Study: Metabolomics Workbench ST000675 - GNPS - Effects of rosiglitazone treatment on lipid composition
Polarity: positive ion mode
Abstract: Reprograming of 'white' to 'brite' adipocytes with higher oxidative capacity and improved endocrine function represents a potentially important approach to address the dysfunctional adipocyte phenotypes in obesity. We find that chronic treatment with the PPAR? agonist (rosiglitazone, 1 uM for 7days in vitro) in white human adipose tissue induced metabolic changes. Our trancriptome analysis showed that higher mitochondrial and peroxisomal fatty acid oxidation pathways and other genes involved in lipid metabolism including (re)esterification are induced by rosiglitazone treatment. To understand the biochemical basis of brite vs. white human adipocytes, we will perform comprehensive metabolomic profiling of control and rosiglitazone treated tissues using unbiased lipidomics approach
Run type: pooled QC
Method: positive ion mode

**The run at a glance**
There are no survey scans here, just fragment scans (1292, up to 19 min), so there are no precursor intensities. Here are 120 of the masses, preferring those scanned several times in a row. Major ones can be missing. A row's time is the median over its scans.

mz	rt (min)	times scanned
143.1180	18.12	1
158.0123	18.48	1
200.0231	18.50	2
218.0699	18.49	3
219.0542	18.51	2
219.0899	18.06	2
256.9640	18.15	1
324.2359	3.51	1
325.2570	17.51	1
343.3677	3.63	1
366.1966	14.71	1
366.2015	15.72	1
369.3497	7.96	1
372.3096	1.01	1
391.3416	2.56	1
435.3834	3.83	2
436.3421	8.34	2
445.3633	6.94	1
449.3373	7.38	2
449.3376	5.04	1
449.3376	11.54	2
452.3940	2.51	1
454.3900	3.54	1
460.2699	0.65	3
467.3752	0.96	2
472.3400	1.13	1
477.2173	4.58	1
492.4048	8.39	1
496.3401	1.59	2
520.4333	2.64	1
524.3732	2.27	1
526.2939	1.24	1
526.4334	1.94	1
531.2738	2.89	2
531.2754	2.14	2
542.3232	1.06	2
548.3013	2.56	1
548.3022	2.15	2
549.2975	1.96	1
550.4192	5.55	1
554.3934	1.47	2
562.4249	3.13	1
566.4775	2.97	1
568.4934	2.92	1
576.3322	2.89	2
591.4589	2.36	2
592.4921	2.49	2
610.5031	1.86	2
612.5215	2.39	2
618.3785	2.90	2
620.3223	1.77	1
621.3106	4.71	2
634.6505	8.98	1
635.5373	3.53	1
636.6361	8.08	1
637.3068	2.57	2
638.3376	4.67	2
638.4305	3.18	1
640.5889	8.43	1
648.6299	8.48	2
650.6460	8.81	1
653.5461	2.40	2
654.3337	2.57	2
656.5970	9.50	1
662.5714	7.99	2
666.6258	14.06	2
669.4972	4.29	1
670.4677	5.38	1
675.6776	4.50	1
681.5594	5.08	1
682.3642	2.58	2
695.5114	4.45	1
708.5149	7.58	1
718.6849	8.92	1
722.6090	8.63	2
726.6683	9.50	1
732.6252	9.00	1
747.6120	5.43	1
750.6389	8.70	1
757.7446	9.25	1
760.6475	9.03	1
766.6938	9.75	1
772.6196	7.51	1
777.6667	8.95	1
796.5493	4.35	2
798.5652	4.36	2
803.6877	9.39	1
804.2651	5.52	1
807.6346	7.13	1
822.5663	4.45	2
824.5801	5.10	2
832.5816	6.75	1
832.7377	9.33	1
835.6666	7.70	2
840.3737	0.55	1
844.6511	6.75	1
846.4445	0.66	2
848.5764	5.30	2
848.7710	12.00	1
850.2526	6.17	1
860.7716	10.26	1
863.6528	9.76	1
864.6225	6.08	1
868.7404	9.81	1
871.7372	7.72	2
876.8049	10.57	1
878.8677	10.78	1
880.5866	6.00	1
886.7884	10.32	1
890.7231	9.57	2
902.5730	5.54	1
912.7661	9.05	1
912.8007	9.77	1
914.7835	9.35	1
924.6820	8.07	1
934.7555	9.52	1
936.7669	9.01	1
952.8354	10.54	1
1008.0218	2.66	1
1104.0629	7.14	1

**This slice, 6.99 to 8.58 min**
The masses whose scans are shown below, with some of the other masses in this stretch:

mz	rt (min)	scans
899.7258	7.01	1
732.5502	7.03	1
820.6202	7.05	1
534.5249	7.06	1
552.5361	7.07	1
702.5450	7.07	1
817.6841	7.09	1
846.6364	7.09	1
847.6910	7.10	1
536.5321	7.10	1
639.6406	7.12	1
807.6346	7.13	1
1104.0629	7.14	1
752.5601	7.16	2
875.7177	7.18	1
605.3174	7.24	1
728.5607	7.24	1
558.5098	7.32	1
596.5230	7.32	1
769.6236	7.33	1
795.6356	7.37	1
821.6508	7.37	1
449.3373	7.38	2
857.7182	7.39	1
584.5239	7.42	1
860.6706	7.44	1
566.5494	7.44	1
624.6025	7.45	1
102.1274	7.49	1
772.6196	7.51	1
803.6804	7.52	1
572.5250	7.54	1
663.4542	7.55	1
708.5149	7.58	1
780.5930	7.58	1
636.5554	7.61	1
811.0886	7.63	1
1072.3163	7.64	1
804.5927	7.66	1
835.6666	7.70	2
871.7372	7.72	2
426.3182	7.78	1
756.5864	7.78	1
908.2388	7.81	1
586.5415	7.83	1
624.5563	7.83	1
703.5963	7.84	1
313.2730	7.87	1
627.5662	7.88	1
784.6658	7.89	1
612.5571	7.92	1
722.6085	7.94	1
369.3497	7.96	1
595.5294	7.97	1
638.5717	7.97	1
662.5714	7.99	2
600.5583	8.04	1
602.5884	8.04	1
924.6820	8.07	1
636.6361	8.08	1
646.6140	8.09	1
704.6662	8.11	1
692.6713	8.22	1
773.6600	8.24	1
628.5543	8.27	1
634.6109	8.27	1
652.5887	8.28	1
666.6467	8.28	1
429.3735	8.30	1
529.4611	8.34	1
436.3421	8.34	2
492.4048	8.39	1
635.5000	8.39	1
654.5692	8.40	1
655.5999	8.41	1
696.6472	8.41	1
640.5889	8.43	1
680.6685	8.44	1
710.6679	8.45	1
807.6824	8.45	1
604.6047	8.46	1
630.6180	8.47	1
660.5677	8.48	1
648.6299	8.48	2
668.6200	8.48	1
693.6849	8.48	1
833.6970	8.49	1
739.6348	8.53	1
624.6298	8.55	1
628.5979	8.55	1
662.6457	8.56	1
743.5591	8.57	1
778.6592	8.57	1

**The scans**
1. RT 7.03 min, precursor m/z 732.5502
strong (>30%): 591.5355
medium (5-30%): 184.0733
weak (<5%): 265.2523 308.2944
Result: Best ion formula, uncertain: C40H79NO8P+. Estimated probability 0.89. Likely class: Glycerophospholipids. A better scan would help confirm this.
Peak formulas, by exact mass: 184.0733: C5H15NO4P+; 591.5355: C38H71O4+

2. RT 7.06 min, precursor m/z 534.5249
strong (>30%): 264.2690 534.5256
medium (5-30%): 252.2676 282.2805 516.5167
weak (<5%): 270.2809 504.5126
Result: The ion is C35H68NO2+. Estimated probability 1.00. Likely class: Sphingolipids.
Peak formulas, by exact mass: 264.2690: C18H34N+; 282.2805: C18H36NO+; 516.5167: C35H66NO+ loss of H2O; 534.5256: C35H68NO2+ precursor

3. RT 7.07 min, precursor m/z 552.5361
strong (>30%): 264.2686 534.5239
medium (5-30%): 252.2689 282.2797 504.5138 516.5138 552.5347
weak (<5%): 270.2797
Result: Cer 18:1;O2/17:0, C35H69NO3, [M+H]+; ceramide by its class-specific fragments. Double-bond positions are not determined.
Peak formulas, by exact mass: 252.2689: C17H34N+; 264.2686: C18H34N+; 282.2797: C18H36NO+; 504.5138: C34H66NO+ loss of CH4O2; 516.5138: C35H66NO+ loss of 2 H2O; 534.5239: C35H68NO2+ loss of H2O; 552.5347: C35H70NO3+ precursor

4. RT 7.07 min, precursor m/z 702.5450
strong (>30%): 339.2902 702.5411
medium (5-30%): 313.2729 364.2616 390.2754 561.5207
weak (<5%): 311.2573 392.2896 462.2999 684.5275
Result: Ion C39H77NO7P+, likely [M+H]+ of C39H76NO7P; structure open. Estimated probability 1.00. Likely class: Glycerophospholipids.
Peak formulas, by exact mass: 311.2573: C19H35O3+; 313.2729: C19H37O3+; 339.2902: C21H39O3+; 364.2616: C18H39NO4P+; 462.2999: C23H45NO6P+; 702.5411: C39H77NO7P+ precursor

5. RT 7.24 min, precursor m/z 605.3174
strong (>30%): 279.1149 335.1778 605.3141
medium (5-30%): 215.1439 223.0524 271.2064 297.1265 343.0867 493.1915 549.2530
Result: C33H50O6P2, [M+H]+: Bis (2,4-di-tert-butylphenyl) pentaerythritol diphosphite or an isomer (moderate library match). CC(C)(C)c1ccc(OP2OCC3(CO2)COP(Oc2ccc(C(C)(C)C)cc2C(C)(C)C)OC3)c(C(C)(C)C)c1.
Peak formulas, by exact mass: 215.1439: C15H19O+; 223.0524: C11H12O3P+; 271.2064: C19H27O+; 279.1149: C15H20O3P+; 605.3141: C33H51O6P2+ precursor

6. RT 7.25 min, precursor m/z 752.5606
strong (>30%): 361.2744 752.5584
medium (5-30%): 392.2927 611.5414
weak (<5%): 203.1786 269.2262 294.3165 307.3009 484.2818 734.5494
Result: Lipid PE O-38:5 (C43H78NO7P, [M+H]+); chains and positions are not fixed. Estimated probability 0.99.
Peak formulas, by exact mass: 269.2262: C20H29+; 294.3165: C20H40N+; 307.3009: C21H39O+; 361.2744: C23H37O3+; 392.2927: C20H43NO4P+; 484.2818: C25H43NO6P+; 611.5414: C41H71O3+; 734.5494: C43H77NO6P+ loss of H2O; 752.5584: C43H79NO7P+ precursor

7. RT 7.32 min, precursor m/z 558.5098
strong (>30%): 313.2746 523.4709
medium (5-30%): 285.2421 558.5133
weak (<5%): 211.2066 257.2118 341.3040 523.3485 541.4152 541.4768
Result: diacylglycerol; DG 14:0_16:0; C33H64O5; [M+NH4]+. The spectrum gives chain length, not branching or attachment site.
Peak formulas, by exact mass: 285.2421: C17H33O3+; 313.2746: C19H37O3+; 523.4709: C33H63O4+ loss of H2O + NH3; 558.5133: C33H68NO5+ precursor

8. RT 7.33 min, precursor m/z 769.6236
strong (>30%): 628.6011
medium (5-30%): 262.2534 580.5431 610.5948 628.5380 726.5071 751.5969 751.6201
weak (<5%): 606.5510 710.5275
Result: The ion is C44H86N2O6P+.

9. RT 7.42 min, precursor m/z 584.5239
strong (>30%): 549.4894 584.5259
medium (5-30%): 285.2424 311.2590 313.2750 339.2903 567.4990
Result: DG 32:1, C35H66O5, [M+NH4]+; diacylglycerol by its class-specific fragments.
Peak formulas, by exact mass: 285.2424: C17H33O3+; 311.2590: C19H35O3+; 313.2750: C19H37O3+; 339.2903: C21H39O3+; 549.4894: C35H65O4+ loss of H2O + NH3; 567.4990: C35H67O5+ loss of NH3; 584.5259: C35H70NO5+ precursor

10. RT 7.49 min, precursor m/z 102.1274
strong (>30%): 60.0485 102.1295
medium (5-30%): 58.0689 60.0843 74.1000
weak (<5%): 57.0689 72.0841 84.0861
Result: Best ion formula, uncertain: C6H16N+.

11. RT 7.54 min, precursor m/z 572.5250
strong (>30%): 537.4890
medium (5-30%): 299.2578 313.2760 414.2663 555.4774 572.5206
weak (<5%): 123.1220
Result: Best ion formula, uncertain: C34H70NO5+.
Peak formulas, by exact mass: 299.2578: C18H35O3+; 313.2760: C19H37O3+; 537.4890: C34H65O4+ loss of H2O + NH3; 572.5206: C34H70NO5+ precursor

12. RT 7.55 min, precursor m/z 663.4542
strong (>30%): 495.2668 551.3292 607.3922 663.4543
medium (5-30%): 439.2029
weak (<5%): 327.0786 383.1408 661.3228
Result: Level 2: Tris(2,4-di-tert-butylphenyl)phosphate | C42H63O4P | [M+H]+ | CC(C)(C)c1ccc(OP(=O)(Oc2ccc(C(C)(C)C)cc2C(C)(C)C)Oc2ccc(C(C)(C)C)cc2C(C)(C)C)c(C(C)(C)C)c1. Compound class: Organic acids and derivatives / Organic phosphoric acids and derivatives.
Peak formulas, by exact mass: 383.1408: C22H24O4P+; 439.2029: C26H32O4P+; 495.2668: C30H40O4P+; 551.3292: C34H48O4P+; 607.3922: C38H56O4P+ loss of C4H8; 663.4543: C42H64O4P+ precursor

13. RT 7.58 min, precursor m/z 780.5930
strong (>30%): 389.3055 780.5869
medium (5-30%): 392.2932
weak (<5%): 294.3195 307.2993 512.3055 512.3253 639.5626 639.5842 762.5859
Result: [M+H]+ of PE O-40:5, C45H82NO7P; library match, given at the level the spectrum supports. Compound class: ether phosphatidylethanolamine.
Peak formulas, by exact mass: 307.2993: C21H39O+; 389.3055: C25H41O3+; 780.5869: C45H83NO7P+ precursor

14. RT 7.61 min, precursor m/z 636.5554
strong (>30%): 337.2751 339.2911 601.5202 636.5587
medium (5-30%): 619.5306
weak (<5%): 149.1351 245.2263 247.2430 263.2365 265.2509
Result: [M+NH4]+ of DG 18:1_18:2, C39H70O5 (rule-based lipid annotation). Chain lengths come from the fragments; sn-positions and double-bond positions are open.
Peak formulas, by exact mass: 337.2751: C21H37O3+; 339.2911: C21H39O3+; 601.5202: C39H69O4+ loss of H2O + NH3; 619.5306: C39H71O5+ loss of NH3; 636.5587: C39H74NO5+ precursor

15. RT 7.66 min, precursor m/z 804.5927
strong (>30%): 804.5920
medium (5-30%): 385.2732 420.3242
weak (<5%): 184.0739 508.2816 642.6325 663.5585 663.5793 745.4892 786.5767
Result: The ion is C47H83NO7P+. Estimated probability 0.95. Likely class: Glycerophospholipids.
Peak formulas, by exact mass: 184.0739: C5H15NO4P+; 420.3242: C22H47NO4P+; 508.2816: C27H43NO6P+; 804.5920: C47H83NO7P+ precursor

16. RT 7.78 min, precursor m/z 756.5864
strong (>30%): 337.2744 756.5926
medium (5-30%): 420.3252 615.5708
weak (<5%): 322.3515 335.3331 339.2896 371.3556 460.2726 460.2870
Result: Ion C43H83NO7P+, likely [M+H]+ of C43H82NO7P; structure open. Estimated probability 0.99. Likely class: Glycerophospholipids.
Peak formulas, by exact mass: 335.3331: C23H43O+; 337.2744: C21H37O3+; 339.2896: C21H39O3+; 420.3252: C22H47NO4P+; 615.5708: C41H75O3+; 756.5926: C43H83NO7P+ precursor

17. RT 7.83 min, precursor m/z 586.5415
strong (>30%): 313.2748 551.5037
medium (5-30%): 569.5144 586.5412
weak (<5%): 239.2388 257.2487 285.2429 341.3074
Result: The fragments point to diacylglycerol: DG 16:0_16:0, C35H68O5, [M+NH4]+. Branching and the place of the chain on the backbone are not determined.
Peak formulas, by exact mass: 313.2748: C19H37O3+; 551.5037: C35H67O4+ loss of H2O + NH3; 569.5144: C35H69O5+ loss of NH3; 586.5412: C35H72NO5+ precursor

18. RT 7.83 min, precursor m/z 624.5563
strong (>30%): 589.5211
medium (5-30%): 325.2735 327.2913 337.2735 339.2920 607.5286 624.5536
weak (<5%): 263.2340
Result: Ion C38H74NO5+, likely [M+NH4]+ of C38H70O5; structure open. Estimated probability 0.98. Likely class: Glycerolipids.
Peak formulas, by exact mass: 325.2735: C20H37O3+; 327.2913: C20H39O3+; 337.2735: C21H37O3+; 339.2920: C21H39O3+; 589.5211: C38H69O4+ loss of H2O + NH3; 607.5286: C38H71O5+ loss of NH3; 624.5536: C38H74NO5+ precursor

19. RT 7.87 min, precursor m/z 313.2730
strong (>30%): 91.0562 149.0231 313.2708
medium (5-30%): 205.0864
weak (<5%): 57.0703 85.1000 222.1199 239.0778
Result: The ion is C19H37O3+. Possibly formed in the source.

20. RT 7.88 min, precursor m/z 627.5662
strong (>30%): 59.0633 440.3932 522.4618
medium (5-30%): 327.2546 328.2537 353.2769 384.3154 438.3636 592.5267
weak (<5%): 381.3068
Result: Best ion formula, uncertain: C37H75N2O5+. This ion alone may not settle the call.

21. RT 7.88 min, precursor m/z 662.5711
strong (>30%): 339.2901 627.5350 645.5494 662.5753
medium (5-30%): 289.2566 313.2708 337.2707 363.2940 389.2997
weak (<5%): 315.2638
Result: Level 3: DG 18:1_20:3 | C41H72O5 | [M+NH4]+. Double-bond positions are not determined.
Peak formulas, by exact mass: 339.2901: C21H39O3+; 363.2940: C26H37N+•; 627.5350: C41H71O4+ loss of H2O + NH3; 645.5494: C41H73O5+ loss of NH3; 662.5753: C41H76NO5+ precursor

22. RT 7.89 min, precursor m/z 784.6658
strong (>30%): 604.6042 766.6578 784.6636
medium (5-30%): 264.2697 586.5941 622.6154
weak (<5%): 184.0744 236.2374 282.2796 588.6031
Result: Ion C46H90NO8+, likely [M+H]+ of C46H89NO8; structure open. Estimated probability 1.00. Likely class: Sphingolipids.
Peak formulas, by exact mass: 236.2374: C16H30N+; 264.2697: C18H34N+; 586.5941: C40H76NO+; 604.6042: C40H78NO2+; 622.6154: C40H80NO3+; 766.6578: C46H88NO7+ loss of H2O; 784.6636: C46H90NO8+ precursor

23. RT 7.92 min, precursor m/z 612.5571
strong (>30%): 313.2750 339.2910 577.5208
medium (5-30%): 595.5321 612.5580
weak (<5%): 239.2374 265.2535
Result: Level 3: DG 16:0_18:1 | C37H70O5 | [M+NH4]+. Chain lengths come from the fragments; sn-positions and double-bond positions are open.
Peak formulas, by exact mass: 313.2750: C19H37O3+; 339.2910: C21H39O3+; 577.5208: C37H69O4+ loss of H2O + NH3; 595.5321: C37H71O5+ loss of NH3; 612.5580: C37H74NO5+ precursor

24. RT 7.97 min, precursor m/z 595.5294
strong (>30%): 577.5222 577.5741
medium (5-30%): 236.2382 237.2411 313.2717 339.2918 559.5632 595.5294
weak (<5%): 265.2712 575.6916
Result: Comes out with scan 23, and the two masses fit one molecule, C37H70O5, as [M+NH4]+ there and [M+H]+ here. That would make the ion C37H71O5+.
Peak formulas, by exact mass: 339.2918: C21H39O3+; 577.5222: C37H69O4+ loss of H2O; 595.5294: C37H71O5+ precursor

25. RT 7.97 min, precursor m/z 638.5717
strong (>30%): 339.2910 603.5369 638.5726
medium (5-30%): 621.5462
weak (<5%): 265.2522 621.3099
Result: [M+NH4]+ of DG 18:1_18:1, C39H72O5 (rule-based lipid annotation).
Peak formulas, by exact mass: 339.2910: C21H39O3+; 603.5369: C39H71O4+ loss of H2O + NH3; 621.5462: C39H73O5+ loss of NH3; 638.5726: C39H76NO5+ precursor

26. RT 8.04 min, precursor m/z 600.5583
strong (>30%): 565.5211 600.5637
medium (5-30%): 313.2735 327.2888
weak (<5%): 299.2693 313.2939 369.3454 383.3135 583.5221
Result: Best ion formula, uncertain: C36H74NO5+.
Peak formulas, by exact mass: 313.2735: C19H37O3+; 327.2888: C20H39O3+; 565.5211: C36H69O4+ loss of H2O + NH3; 600.5637: C36H74NO5+ precursor

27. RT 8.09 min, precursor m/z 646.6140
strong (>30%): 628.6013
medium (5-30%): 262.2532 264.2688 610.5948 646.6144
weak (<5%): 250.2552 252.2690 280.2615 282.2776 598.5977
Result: Ion C42H80NO3+, likely [M+H]+ of C42H79NO3; structure open. Estimated probability 0.99. Likely class: Sphingolipids.
Peak formulas, by exact mass: 262.2532: C18H32N+; 264.2688: C18H34N+; 610.5948: C42H76NO+ loss of 2 H2O; 628.6013: C42H78NO2+ loss of H2O; 646.6144: C42H80NO3+ precursor

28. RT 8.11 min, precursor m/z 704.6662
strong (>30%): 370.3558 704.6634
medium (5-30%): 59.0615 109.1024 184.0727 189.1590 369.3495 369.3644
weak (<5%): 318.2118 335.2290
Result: Low-mass fragments fit 109.1024 C8H13+, 59.0615 C2H7N2+.

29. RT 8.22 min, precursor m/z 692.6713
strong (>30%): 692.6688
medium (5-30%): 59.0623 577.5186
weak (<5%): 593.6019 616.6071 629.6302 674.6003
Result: Reads as inorganic or metal-containing ion. A better scan would help confirm this. Estimated probability 0.54.

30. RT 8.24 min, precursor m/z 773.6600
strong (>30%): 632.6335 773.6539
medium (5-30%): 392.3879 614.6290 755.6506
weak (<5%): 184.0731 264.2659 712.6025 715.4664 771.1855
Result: Tentatively the lipid PE-Cer 42:1;O2 (C44H89N2O6P, [M+H]+). Estimated probability 0.70.
Peak formulas, by exact mass: 392.3879: C26H50NO+; 614.6290: C42H80NO+; 632.6335: C42H82NO2+; 712.6025: C42H83NO5P+ loss of C2H7NO; 773.6539: C44H90N2O6P+ precursor

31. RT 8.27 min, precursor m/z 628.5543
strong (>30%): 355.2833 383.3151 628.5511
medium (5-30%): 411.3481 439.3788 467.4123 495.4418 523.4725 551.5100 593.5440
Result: triacylglycerol; TG 34:0; C37H70O6; [M+NH4]+.
Peak formulas, by exact mass: 383.3151: C23H43O4+; 411.3481: C25H47O4+; 439.3788: C27H51O4+; 467.4123: C29H55O4+; 495.4418: C31H59O4+; 523.4725: C33H63O4+; 628.5511: C37H74NO6+ precursor

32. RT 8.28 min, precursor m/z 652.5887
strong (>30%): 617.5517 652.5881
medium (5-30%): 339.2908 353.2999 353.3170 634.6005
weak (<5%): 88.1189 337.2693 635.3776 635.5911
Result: Ion C40H78NO5+, likely [M+NH4]+ of C40H74O5; structure open. Estimated probability 0.92. Likely class: Glycerolipids. A better scan would help confirm this.
Peak formulas, by exact mass: 339.2908: C21H39O3+; 617.5517: C40H73O4+ loss of H2O + NH3; 652.5881: C40H78NO5+ precursor

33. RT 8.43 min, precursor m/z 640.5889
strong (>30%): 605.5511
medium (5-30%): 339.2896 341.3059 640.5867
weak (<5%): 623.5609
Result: Ion C39H78NO5+, likely [M+NH4]+ of C39H74O5; structure open. Estimated probability 1.00. Likely class: Glycerolipids.
Peak formulas, by exact mass: 339.2896: C21H39O3+; 341.3059: C21H41O3+; 605.5511: C39H73O4+ loss of H2O + NH3; 640.5867: C39H78NO5+ precursor

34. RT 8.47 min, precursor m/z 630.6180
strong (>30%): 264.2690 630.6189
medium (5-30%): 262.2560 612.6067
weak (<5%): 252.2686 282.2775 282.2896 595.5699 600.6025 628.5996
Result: The ion is C42H80NO2+. Estimated probability 1.00. Likely class: Sphingolipids.
Peak formulas, by exact mass: 252.2686: C17H34N+; 264.2690: C18H34N+; 612.6067: C42H78NO+ loss of H2O; 630.6189: C42H80NO2+ precursor

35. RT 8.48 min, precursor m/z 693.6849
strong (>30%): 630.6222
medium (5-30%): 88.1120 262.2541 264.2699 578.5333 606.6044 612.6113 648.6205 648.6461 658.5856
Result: Reads as inorganic or metal-containing ion. Estimated probability 0.80.

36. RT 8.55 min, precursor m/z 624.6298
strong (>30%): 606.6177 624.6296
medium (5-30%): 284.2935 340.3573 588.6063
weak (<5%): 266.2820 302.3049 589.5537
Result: Lipid Cer 40:0;O2 (C40H81NO3, [M+H]+), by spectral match. Only the total of carbons and double bonds is known. Class: ceramide.
Peak formulas, by exact mass: 302.3049: C18H40NO2+; 340.3573: C22H46NO+; 588.6063: C40H78NO+ loss of 2 H2O; 606.6177: C40H80NO2+ loss of H2O; 624.6296: C40H82NO3+ precursor

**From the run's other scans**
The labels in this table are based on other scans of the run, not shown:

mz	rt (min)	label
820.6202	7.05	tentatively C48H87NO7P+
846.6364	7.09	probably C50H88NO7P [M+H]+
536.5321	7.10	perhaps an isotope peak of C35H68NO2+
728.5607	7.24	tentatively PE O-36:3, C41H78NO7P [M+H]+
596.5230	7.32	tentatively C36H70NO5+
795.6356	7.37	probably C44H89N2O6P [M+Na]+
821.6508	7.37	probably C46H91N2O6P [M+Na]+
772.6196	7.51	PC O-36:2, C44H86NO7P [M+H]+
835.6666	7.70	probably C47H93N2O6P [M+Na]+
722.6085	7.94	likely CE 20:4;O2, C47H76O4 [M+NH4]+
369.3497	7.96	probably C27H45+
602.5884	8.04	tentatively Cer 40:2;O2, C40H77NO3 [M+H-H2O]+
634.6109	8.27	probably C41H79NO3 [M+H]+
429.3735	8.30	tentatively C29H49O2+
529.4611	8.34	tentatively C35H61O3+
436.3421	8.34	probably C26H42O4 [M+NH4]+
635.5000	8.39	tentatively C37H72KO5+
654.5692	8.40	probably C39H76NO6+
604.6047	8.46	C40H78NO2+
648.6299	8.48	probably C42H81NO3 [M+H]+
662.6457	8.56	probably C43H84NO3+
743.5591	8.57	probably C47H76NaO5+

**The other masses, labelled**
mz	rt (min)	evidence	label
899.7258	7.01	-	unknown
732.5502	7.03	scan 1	tentatively C40H79NO8P+
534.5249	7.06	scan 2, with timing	probably [M+H-H2O]+ of the molecule that gives 552.5361 (Cer 18:1;O2/17:0)
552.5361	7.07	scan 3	Cer 18:1;O2/17:0, C35H69NO3 [M+H]+
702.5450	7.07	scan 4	probably C39H76NO7P [M+H]+
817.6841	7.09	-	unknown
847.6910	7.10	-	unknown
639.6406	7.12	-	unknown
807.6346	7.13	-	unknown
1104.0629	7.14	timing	probably [2M+H]+ of the molecule that gives 552.5361 (Cer 18:1;O2/17:0)
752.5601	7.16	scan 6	PE O-38:5, C43H78NO7P [M+H]+
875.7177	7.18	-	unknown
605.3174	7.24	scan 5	tentatively Bis (2,4-di-tert-butylphenyl) pentaerythritol diphosphite or an isomer, C33H50O6P2 [M+H]+, usually a lab contaminant
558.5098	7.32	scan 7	DG 14:0_16:0, C33H64O5 [M+NH4]+
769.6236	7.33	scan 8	probably C44H86N2O6P+
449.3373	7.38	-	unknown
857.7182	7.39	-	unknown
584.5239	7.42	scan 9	DG 32:1, C35H66O5 [M+NH4]+
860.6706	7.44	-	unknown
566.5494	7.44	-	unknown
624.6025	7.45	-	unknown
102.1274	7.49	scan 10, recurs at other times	tentatively C6H16N+ (perhaps background, or a peak's tail)
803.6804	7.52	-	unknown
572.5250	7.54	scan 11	tentatively C34H70NO5+
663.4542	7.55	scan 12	putatively Tris(2,4-di-tert-butylphenyl)phosphate, C42H63O4P [M+H]+, usually a lab contaminant
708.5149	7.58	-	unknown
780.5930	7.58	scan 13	putatively PE O-40:5, C45H82NO7P [M+H]+
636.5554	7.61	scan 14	DG 18:1_18:2, C39H70O5 [M+NH4]+
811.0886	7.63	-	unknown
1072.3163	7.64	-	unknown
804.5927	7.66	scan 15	C47H83NO7P+
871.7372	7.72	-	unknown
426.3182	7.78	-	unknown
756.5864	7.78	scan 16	probably C43H82NO7P [M+H]+
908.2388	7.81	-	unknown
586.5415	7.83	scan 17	DG 16:0_16:0, C35H68O5 [M+NH4]+
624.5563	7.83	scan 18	probably C38H70O5 [M+NH4]+
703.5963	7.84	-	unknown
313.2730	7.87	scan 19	probably C19H37O3+
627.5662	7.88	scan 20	tentatively C37H75N2O5+
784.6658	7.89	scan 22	probably C46H89NO8 [M+H]+
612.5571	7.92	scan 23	DG 16:0_18:1, C37H70O5 [M+NH4]+
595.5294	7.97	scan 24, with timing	probably [M+H]+ of the molecule that gives 612.5571 (DG 16:0_18:1)
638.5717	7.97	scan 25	DG 18:1_18:1, C39H72O5 [M+NH4]+
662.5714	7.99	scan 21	DG 18:1_20:3, C41H72O5 [M+NH4]+
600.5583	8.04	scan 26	tentatively C36H74NO5+
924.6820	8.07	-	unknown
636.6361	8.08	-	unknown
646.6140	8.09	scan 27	probably C42H79NO3 [M+H]+
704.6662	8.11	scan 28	unknown
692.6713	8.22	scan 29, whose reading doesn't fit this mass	unknown
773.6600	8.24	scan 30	tentatively PE-Cer 42:1;O2, C44H89N2O6P [M+H]+
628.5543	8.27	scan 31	TG 34:0, C37H70O6 [M+NH4]+
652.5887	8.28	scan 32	probably C40H74O5 [M+NH4]+
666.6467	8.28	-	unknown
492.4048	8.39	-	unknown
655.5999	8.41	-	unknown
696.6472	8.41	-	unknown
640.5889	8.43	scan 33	probably C39H74O5 [M+NH4]+
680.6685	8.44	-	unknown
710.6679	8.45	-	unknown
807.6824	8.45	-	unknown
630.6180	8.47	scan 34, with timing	probably [M+H-H2O]+ of the molecule that gives 648.6299 (C42H81NO3)
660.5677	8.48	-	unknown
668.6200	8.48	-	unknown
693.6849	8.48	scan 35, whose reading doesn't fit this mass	unknown
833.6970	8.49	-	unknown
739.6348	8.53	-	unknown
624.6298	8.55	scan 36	putatively Cer 40:0;O2, C40H81NO3 [M+H]+
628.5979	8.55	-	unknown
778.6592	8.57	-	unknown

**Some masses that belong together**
- At 7.07 min, 3 masses probably come from one molecule, Cer 18:1;O2/17:0 (C35H69NO3): 552.5361 [M+H]+, 534.5249 [M+H-H2O]+ and 1104.0629 [2M+H]+.
- At 7.92 min, 2 masses probably come from one molecule, DG 16:0_18:1 (C37H70O5): 612.5571 [M+NH4]+ and 595.5294 [M+H]+.
- At 8.48 min, 2 masses probably come from one molecule, C42H81NO3: 648.6299 [M+H]+ and 630.6180 [M+H-H2O]+.